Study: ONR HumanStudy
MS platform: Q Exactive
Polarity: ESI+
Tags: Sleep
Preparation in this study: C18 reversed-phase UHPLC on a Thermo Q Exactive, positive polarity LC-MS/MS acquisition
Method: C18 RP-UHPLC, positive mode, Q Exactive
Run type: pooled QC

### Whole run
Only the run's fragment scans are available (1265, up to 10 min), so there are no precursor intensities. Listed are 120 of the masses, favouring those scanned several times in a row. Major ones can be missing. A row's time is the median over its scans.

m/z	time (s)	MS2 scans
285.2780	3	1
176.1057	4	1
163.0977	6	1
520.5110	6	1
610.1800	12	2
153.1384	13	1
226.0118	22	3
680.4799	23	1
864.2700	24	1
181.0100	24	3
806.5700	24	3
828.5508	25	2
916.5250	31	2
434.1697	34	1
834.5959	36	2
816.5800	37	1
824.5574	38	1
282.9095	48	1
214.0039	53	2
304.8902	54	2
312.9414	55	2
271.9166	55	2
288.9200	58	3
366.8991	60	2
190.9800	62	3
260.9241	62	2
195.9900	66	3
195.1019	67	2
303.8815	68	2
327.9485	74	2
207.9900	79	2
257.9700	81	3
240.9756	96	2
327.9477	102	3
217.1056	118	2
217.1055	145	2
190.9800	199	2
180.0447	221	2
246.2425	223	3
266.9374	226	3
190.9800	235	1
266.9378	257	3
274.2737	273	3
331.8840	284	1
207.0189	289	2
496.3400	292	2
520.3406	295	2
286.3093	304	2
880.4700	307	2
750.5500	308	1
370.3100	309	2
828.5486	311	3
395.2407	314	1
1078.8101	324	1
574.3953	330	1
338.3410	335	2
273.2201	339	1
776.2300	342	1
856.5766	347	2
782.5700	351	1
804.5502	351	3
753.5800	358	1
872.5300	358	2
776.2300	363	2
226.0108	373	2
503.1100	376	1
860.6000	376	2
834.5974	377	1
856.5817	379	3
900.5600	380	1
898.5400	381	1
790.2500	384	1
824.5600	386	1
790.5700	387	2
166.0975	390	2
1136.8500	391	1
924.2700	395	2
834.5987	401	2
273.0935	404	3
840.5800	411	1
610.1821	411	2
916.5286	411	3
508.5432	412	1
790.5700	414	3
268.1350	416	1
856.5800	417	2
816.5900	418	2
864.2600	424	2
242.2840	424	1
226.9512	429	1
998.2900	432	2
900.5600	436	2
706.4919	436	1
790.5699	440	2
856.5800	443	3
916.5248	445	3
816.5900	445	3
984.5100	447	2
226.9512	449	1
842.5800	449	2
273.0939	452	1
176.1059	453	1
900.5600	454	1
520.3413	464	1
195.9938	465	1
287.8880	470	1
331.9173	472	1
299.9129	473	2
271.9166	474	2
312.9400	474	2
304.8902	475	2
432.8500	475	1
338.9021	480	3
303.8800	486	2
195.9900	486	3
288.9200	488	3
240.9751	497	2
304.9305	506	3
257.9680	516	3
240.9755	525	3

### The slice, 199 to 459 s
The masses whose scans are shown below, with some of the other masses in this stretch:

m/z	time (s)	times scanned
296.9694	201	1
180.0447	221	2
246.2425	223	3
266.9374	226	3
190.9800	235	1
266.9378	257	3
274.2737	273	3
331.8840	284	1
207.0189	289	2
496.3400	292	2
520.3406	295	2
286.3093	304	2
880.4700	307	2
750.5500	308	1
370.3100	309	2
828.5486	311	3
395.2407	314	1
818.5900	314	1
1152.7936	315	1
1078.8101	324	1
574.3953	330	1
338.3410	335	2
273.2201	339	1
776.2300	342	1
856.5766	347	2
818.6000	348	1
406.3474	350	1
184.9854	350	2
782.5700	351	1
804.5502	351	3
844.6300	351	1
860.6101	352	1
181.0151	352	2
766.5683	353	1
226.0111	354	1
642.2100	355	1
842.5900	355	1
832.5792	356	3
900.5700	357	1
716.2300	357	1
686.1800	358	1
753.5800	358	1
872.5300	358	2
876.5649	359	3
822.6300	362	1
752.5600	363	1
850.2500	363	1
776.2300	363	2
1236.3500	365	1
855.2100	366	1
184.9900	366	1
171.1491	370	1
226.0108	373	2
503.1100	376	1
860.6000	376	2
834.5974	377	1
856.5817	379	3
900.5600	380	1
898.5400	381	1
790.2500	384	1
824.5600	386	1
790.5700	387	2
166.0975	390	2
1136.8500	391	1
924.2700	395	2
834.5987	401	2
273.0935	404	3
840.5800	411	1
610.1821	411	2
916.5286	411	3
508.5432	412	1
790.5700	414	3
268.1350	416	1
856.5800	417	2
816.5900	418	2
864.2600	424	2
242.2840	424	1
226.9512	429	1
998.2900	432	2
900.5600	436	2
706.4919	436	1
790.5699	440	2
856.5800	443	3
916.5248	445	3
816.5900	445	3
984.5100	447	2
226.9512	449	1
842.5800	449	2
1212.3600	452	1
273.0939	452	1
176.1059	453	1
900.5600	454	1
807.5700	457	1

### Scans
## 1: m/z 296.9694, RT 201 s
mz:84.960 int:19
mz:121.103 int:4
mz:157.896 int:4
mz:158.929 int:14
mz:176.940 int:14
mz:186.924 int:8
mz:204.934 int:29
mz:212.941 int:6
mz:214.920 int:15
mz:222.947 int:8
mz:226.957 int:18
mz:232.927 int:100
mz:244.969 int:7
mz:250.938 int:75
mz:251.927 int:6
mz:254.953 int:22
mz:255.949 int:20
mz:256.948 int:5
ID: Likely inorganic or metal-containing ion. Confidence 0.80.

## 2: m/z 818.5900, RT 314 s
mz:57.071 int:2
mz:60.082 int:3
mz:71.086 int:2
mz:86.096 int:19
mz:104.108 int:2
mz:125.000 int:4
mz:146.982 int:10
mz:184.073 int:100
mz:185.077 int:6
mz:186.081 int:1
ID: Probably PC 36:2;O2, C44H84NO10P, as [M+H]+. Confidence 0.81.
Annotated peaks: 86.096 C5H12N+ | 184.073 C5H15NO4P+

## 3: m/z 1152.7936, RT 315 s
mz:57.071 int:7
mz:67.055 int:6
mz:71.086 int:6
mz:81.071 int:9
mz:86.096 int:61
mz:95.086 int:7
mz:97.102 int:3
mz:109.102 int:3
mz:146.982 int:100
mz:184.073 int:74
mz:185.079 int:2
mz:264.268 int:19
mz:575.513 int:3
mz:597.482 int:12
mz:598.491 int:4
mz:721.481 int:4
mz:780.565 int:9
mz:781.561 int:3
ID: Unassigned.

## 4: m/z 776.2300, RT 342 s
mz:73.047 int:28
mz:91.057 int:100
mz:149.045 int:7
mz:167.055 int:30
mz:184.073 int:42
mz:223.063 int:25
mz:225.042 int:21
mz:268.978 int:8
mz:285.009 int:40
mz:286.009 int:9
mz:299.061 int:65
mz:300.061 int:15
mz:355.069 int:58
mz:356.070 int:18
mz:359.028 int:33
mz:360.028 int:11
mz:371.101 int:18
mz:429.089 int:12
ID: Likely siloxane background ion. Confidence 0.95.

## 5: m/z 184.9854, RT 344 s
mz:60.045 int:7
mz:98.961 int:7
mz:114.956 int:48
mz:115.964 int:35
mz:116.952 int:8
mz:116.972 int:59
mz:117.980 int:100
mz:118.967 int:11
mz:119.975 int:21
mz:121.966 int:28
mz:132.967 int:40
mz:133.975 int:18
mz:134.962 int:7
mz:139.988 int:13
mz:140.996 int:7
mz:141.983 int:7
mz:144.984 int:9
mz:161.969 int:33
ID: Likely inorganic or metal-containing ion. Confidence 0.80.

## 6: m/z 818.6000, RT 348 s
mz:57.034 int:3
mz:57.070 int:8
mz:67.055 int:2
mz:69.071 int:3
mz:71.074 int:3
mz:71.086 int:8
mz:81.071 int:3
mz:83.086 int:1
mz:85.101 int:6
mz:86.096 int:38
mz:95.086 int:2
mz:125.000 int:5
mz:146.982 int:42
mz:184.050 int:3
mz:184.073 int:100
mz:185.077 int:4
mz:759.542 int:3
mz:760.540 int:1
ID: Tentatively the lipid PC 36:2;O2 (C44H84NO10P, [M+H]+). Confidence 0.62.
Annotated peaks: 57.070 C4H9+ | 71.086 C5H11+ | 85.101 C6H13+ | 86.096 C5H12N+ | 125.000 C2H6O4P+ | 184.073 C5H15NO4P+

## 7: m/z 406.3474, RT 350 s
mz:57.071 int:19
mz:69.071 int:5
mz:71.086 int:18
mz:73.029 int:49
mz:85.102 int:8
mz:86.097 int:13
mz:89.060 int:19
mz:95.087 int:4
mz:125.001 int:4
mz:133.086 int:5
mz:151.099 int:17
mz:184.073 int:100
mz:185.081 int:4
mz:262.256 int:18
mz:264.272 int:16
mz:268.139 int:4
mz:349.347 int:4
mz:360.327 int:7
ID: Not annotated.

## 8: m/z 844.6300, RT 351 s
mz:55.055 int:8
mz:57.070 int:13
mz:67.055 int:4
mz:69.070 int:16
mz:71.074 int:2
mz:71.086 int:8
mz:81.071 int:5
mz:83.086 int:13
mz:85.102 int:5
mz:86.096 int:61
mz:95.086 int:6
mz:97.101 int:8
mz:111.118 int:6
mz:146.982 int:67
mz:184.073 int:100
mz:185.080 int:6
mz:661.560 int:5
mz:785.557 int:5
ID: No confident match or formula.

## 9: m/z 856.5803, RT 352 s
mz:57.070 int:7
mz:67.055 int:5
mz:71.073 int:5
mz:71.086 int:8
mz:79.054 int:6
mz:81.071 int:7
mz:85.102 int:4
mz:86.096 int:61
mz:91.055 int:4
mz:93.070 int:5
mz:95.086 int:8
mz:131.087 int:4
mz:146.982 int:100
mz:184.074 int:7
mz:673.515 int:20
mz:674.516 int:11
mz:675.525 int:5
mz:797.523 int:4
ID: Ion formula probably C48H84NNaO8P+. Confidence 0.59.
Annotated peaks: 57.070 C4H9+ | 67.055 C5H7+ | 71.086 C5H11+ | 79.054 C6H7+ | 81.071 C6H9+ | 86.096 C5H12N+ | 91.055 C7H7+ | 93.070 C7H9+ | 95.086 C7H11+ | 146.982 C2H5NaO4P+

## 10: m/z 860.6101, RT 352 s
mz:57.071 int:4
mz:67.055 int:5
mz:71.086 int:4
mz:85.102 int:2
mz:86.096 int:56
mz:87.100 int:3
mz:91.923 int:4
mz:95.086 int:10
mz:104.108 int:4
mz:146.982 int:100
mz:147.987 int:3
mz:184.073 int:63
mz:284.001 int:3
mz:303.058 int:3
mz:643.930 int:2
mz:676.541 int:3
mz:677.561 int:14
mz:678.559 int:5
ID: Ion formula probably C46H87NO11P+. Confidence 0.61.
Annotated peaks: 67.055 C5H7+ | 71.086 C5H11+ | 86.096 C5H12N+ | 95.086 C7H11+ | 184.073 C5H15NO4P+

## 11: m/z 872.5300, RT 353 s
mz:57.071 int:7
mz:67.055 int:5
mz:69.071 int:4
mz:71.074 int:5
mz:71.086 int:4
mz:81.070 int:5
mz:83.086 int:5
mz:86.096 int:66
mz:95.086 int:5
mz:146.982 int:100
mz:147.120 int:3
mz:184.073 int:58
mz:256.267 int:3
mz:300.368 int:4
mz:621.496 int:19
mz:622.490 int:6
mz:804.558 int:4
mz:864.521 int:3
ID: No confident match or formula.

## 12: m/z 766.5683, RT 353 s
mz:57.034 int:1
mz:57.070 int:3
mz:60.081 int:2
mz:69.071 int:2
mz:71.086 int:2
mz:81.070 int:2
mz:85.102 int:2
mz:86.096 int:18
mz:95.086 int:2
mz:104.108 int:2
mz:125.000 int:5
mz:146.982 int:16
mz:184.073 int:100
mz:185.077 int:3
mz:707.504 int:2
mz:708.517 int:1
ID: Ion formula probably C44H81NO7P+. Confidence 0.79.
Annotated peaks: 86.096 C5H12N+ | 125.000 C2H6O4P+ | 184.073 C5H15NO4P+

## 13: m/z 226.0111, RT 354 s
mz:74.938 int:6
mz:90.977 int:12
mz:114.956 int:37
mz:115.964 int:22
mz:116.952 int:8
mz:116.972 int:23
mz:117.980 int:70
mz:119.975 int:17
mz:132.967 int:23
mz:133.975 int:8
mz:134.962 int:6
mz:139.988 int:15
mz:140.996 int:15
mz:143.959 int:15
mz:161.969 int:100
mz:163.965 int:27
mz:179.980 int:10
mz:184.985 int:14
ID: Likely inorganic or metal-containing ion. Confidence 0.80.

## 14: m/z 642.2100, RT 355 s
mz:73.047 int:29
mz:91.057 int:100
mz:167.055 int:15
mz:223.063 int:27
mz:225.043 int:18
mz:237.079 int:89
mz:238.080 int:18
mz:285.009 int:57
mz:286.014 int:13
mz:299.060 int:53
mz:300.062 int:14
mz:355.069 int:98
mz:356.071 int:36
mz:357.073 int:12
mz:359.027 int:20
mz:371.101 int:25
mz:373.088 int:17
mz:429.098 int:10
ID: Likely siloxane background ion. Confidence 0.95.

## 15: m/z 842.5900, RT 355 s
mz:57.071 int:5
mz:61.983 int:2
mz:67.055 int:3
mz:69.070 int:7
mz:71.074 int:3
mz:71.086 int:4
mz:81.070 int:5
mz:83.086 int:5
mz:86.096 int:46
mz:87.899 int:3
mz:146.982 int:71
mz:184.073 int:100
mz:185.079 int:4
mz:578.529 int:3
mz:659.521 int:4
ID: Tentatively the lipid PC 38:4;O2 (C46H84NO10P, [M+H]+). Confidence 0.57.
Annotated peaks: 57.071 C4H9+ | 69.070 C5H9+ | 71.086 C5H11+ | 81.070 C6H9+ | 83.086 C6H11+ | 86.096 C5H12N+ | 184.073 C5H15NO4P+

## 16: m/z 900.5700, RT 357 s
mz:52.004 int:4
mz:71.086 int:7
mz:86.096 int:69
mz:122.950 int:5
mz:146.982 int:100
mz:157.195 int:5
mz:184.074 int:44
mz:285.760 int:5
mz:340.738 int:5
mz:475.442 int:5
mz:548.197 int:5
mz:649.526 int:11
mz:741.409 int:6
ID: Ion formula probably C49H84NNaO10P+. Another ion of the same compound would help confirm this. Confidence 0.85.
Annotated peaks: 71.086 C5H11+ | 86.096 C5H12N+ | 122.950 CO5P+ | 146.982 C2H5NaO4P+ | 157.195 C11H25+ | 548.197 C25H36NNaO9P+ | 741.409 C40H63NaO9P+

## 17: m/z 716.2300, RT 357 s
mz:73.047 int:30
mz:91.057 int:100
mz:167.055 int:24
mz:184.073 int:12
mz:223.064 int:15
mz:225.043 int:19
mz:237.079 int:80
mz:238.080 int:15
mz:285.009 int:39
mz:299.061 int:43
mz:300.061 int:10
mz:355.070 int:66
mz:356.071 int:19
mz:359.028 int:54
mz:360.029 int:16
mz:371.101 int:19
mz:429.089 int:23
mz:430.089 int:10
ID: Likely siloxane background ion. Confidence 0.95.

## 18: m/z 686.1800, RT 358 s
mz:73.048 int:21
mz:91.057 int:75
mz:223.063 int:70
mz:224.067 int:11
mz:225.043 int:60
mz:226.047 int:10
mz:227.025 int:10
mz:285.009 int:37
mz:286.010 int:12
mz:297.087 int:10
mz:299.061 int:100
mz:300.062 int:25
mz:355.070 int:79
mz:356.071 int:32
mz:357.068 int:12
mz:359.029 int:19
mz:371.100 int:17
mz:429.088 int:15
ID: Likely siloxane background ion. Confidence 0.95.

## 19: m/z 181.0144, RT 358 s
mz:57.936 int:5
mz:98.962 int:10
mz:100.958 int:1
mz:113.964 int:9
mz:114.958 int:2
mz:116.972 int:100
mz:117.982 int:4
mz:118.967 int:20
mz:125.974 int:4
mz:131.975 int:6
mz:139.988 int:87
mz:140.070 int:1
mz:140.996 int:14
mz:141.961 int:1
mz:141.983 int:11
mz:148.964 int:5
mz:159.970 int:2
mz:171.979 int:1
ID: Likely inorganic or metal-containing ion. Confidence 0.80.

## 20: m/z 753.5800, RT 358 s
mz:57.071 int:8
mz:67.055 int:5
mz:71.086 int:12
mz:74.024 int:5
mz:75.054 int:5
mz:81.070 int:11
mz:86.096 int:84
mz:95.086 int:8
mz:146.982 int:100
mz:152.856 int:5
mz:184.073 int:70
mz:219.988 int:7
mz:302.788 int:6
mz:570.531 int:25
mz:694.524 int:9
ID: Tentatively the lipid SM 36:1;O2 (C41H83N2O6P, [M+Na]+). This scan alone may not settle the call. Confidence 0.56.
Annotated peaks: 57.071 C4H9+ | 67.055 C5H7+ | 71.086 C5H11+ | 74.024 C2H4NO2+ | 75.054 C2H7N2O+ | 81.070 C6H9+ | 86.096 C5H12N+ | 95.086 C7H11+

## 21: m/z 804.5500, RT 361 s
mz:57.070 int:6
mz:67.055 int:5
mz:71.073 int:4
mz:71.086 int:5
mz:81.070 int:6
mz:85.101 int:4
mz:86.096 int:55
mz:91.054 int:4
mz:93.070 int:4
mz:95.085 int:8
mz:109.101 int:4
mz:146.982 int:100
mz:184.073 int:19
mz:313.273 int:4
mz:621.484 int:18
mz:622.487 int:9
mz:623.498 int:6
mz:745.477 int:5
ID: C44H80NNaO8P+; most likely C44H80NO8P as [M+Na]+. No structure assigned. Confidence 0.74.
Annotated peaks: 57.070 C4H9+ | 67.055 C5H7+ | 71.086 C5H11+ | 81.070 C6H9+ | 86.096 C5H12N+ | 91.054 C7H7+ | 95.085 C7H11+ | 109.101 C8H13+ | 146.982 C2H5NaO4P+ | 313.273 C19H37O3+ | 745.477 C41H71NaO8P+ (C3H9N lost)

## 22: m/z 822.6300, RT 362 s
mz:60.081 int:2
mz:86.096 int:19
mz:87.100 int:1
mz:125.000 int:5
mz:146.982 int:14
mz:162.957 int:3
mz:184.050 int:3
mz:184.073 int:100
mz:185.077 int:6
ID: C48H89NO7P+; most likely C48H88NO7P as [M+H]+. No structure assigned. This scan alone may not settle the call. Confidence 0.78.
Annotated peaks: 86.096 C5H12N+ | 125.000 C2H6O4P+ | 184.073 C5H15NO4P+

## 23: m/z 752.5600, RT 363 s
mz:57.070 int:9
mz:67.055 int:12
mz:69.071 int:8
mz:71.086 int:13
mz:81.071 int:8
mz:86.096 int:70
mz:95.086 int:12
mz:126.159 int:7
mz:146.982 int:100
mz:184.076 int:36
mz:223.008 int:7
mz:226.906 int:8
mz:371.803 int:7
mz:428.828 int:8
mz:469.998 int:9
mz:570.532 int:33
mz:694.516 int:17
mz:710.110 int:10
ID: Ion formula probably C43H79NO7P+. This scan alone may not settle the call. Confidence 0.66.
Annotated peaks: 57.070 C4H9+ | 67.055 C5H7+ | 69.071 C5H9+ | 71.086 C5H11+ | 81.071 C6H9+ | 86.096 C5H12N+ | 95.086 C7H11+ | 184.076 C12H10NO+ | 694.516 C40H73NO6P+ (C3H6O lost)

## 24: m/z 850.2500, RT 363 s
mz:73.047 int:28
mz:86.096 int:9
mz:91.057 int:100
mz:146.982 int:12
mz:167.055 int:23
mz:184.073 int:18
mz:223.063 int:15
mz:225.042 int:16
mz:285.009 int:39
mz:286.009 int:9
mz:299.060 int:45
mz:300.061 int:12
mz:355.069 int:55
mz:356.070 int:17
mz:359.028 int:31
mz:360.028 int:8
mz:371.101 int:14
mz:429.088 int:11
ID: Likely siloxane background ion. Confidence 0.95.

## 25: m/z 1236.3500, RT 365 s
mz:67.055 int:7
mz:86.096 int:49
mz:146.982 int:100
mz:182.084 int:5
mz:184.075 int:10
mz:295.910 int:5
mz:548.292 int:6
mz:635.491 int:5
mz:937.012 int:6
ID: Unknown.

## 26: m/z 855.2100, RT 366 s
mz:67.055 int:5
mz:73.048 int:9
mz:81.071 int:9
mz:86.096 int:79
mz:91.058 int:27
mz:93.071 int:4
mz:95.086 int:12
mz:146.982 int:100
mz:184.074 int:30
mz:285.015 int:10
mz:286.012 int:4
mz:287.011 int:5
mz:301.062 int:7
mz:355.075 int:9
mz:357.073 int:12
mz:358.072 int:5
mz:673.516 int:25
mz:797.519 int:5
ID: Unassigned.

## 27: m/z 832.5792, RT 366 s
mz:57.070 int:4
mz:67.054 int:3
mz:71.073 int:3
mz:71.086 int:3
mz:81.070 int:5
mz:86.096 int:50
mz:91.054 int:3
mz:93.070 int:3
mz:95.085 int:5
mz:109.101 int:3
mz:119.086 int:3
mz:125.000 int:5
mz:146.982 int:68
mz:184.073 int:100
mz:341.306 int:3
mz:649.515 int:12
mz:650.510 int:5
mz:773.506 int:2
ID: Ion formula probably C46H84NNaO8P+. Confidence 0.81.
Annotated peaks: 57.070 C4H9+ | 81.070 C6H9+ | 86.096 C5H12N+ | 95.085 C7H11+ | 146.982 C2H5NaO4P+

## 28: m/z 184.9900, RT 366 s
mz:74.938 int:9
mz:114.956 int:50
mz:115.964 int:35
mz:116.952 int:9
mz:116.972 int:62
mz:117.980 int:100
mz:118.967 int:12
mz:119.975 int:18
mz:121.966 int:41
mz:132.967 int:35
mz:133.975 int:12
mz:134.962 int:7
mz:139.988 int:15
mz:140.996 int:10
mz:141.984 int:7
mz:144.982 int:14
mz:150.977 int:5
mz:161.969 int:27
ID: Likely inorganic or metal-containing ion. Confidence 0.80.

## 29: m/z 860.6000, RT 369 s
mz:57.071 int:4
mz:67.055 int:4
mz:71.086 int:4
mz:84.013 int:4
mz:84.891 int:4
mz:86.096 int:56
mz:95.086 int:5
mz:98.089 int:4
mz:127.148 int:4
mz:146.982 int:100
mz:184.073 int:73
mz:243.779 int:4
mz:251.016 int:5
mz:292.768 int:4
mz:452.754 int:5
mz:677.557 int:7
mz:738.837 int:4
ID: Ion formula probably C46H87NO11P+. Confidence 0.61.
Annotated peaks: 86.096 C5H12N+ | 95.086 C7H11+ | 184.073 C5H15NO4P+

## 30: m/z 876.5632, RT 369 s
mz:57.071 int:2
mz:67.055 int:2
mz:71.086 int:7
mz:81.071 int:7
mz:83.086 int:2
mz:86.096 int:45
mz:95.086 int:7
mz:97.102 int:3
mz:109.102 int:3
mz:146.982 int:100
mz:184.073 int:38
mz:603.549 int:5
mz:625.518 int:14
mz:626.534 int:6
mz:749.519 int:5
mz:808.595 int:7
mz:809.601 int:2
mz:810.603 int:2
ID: Unassigned.

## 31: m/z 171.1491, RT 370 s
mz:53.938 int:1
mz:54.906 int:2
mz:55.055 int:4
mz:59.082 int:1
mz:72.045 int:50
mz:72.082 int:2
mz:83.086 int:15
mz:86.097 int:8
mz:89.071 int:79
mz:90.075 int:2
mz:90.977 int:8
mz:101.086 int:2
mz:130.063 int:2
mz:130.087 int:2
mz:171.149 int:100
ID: C9H19N2O+; most likely C9H18N2O as [M+H]+. No structure assigned. Confidence 0.89.
Annotated peaks: 55.055 C4H7+ | 72.045 C3H6NO+ (C6H13N lost) | 83.086 C6H11+ (C3H8N2O lost) | 86.097 C5H12N+ (C4H7NO lost) | 89.071 C3H9N2O+ (C6H10 lost) | 171.149 C9H19N2O+ precursor
Structure candidates for C9H18N2O [M+H]+, most likely first: 0.27 3-Cyclohexyl-1,1-dimethylurea, CN(C)C(=O)NC1CCCCC1 | 0.73 none of these

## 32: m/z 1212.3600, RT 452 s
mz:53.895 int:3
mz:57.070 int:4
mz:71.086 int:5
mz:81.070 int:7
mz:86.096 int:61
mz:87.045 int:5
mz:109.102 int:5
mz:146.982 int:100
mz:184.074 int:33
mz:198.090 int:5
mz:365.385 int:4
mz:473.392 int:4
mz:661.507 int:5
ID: Not annotated.

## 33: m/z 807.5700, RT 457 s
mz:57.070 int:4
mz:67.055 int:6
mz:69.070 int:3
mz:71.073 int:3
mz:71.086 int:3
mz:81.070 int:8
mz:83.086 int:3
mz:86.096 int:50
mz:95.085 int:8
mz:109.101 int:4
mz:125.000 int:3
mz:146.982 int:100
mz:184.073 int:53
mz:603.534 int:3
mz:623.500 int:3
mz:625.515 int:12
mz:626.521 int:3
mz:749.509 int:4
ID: Tentatively the lipid PC O-36:4;O (C44H82NO8P, [M+Na]+). The selected precursor is its M+1 isotope peak. Confidence 0.54.

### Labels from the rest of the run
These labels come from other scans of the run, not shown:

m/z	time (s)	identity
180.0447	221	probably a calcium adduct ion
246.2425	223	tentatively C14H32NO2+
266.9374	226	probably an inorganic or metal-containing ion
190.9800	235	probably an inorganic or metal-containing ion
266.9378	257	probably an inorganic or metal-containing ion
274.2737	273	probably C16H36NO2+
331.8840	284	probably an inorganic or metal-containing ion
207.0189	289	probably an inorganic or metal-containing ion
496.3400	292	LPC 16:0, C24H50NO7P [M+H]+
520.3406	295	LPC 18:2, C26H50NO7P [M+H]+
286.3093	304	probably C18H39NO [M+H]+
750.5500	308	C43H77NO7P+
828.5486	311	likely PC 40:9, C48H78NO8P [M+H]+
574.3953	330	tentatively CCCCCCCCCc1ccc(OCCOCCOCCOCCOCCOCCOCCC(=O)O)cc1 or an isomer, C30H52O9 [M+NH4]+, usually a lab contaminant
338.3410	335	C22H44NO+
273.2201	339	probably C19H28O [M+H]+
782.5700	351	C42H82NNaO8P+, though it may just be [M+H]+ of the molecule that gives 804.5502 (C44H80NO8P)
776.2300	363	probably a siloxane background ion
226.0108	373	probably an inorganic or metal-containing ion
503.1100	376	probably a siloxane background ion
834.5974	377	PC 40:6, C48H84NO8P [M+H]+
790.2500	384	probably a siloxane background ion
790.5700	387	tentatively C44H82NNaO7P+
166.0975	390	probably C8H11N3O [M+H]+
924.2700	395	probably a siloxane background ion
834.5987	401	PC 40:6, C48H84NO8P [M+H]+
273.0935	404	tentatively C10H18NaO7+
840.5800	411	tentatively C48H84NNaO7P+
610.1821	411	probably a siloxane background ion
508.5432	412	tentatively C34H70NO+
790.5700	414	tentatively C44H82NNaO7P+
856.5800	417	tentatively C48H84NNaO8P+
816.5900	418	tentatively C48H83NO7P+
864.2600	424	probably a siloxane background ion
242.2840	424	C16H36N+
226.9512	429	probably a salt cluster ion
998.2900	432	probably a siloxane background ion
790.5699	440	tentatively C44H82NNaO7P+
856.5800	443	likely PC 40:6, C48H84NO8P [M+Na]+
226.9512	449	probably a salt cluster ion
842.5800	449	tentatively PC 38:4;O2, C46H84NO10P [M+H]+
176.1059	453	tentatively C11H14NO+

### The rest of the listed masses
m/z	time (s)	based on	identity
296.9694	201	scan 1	probably an inorganic or metal-containing ion
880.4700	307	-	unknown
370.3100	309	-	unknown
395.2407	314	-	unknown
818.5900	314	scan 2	likely PC 36:2;O2, C44H84NO10P [M+H]+
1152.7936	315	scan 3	unknown
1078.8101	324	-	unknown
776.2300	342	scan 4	probably a siloxane background ion
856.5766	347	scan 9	tentatively C48H84NNaO8P+
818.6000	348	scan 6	tentatively PC 36:2;O2, C44H84NO10P [M+H]+
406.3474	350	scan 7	unknown
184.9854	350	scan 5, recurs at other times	probably an inorganic or metal-containing ion (perhaps background, or a peak's tail)
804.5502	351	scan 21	probably C44H80NO8P [M+Na]+
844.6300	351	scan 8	unknown
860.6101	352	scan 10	tentatively C46H87NO11P+
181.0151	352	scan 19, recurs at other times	probably an inorganic or metal-containing ion (perhaps background, or a peak's tail)
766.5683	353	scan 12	tentatively C44H81NO7P+
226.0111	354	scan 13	probably an inorganic or metal-containing ion
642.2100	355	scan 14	probably a siloxane background ion
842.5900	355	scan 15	tentatively PC 38:4;O2, C46H84NO10P [M+H]+
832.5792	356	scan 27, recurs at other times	tentatively C46H84NNaO8P+ (perhaps background, or a peak's tail)
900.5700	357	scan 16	tentatively C49H84NNaO10P+
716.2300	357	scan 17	probably a siloxane background ion
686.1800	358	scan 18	probably a siloxane background ion
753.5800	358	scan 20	tentatively SM 36:1;O2, C41H83N2O6P [M+Na]+
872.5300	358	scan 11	unknown
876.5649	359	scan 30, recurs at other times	unknown (perhaps background, or a peak's tail)
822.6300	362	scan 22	probably C48H88NO7P [M+H]+
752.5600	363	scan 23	tentatively C43H79NO7P+
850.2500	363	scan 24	probably a siloxane background ion
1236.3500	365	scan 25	unknown
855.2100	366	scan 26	unknown
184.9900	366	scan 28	probably an inorganic or metal-containing ion
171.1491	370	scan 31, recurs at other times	probably C9H18N2O [M+H]+ (perhaps background, or a peak's tail)
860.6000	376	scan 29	tentatively C46H87NO11P+
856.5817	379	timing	probably [M+Na]+ of the molecule that gives 834.5974 (PC 40:6)
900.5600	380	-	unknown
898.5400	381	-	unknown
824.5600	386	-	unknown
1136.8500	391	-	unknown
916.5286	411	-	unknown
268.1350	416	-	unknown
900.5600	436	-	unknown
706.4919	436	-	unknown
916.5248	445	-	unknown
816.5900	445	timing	probably [M+H-H2O]+ of the molecule that gives 856.5800 (likely PC 40:6)
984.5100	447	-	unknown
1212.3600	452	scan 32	unknown
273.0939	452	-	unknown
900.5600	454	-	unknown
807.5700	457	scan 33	perhaps an isotope peak of C44H82NNaO8P+

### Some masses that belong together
- At 377 s, 2 masses probably come from one molecule, PC 40:6 (C48H84NO8P): 834.5974 [M+H]+ and 856.5817 [M+Na]+.
- At 443 s, 2 masses probably come from one molecule, likely PC 40:6 (C48H84NO8P): 856.5800 [M+Na]+ and 816.5900 [M+H-H2O]+.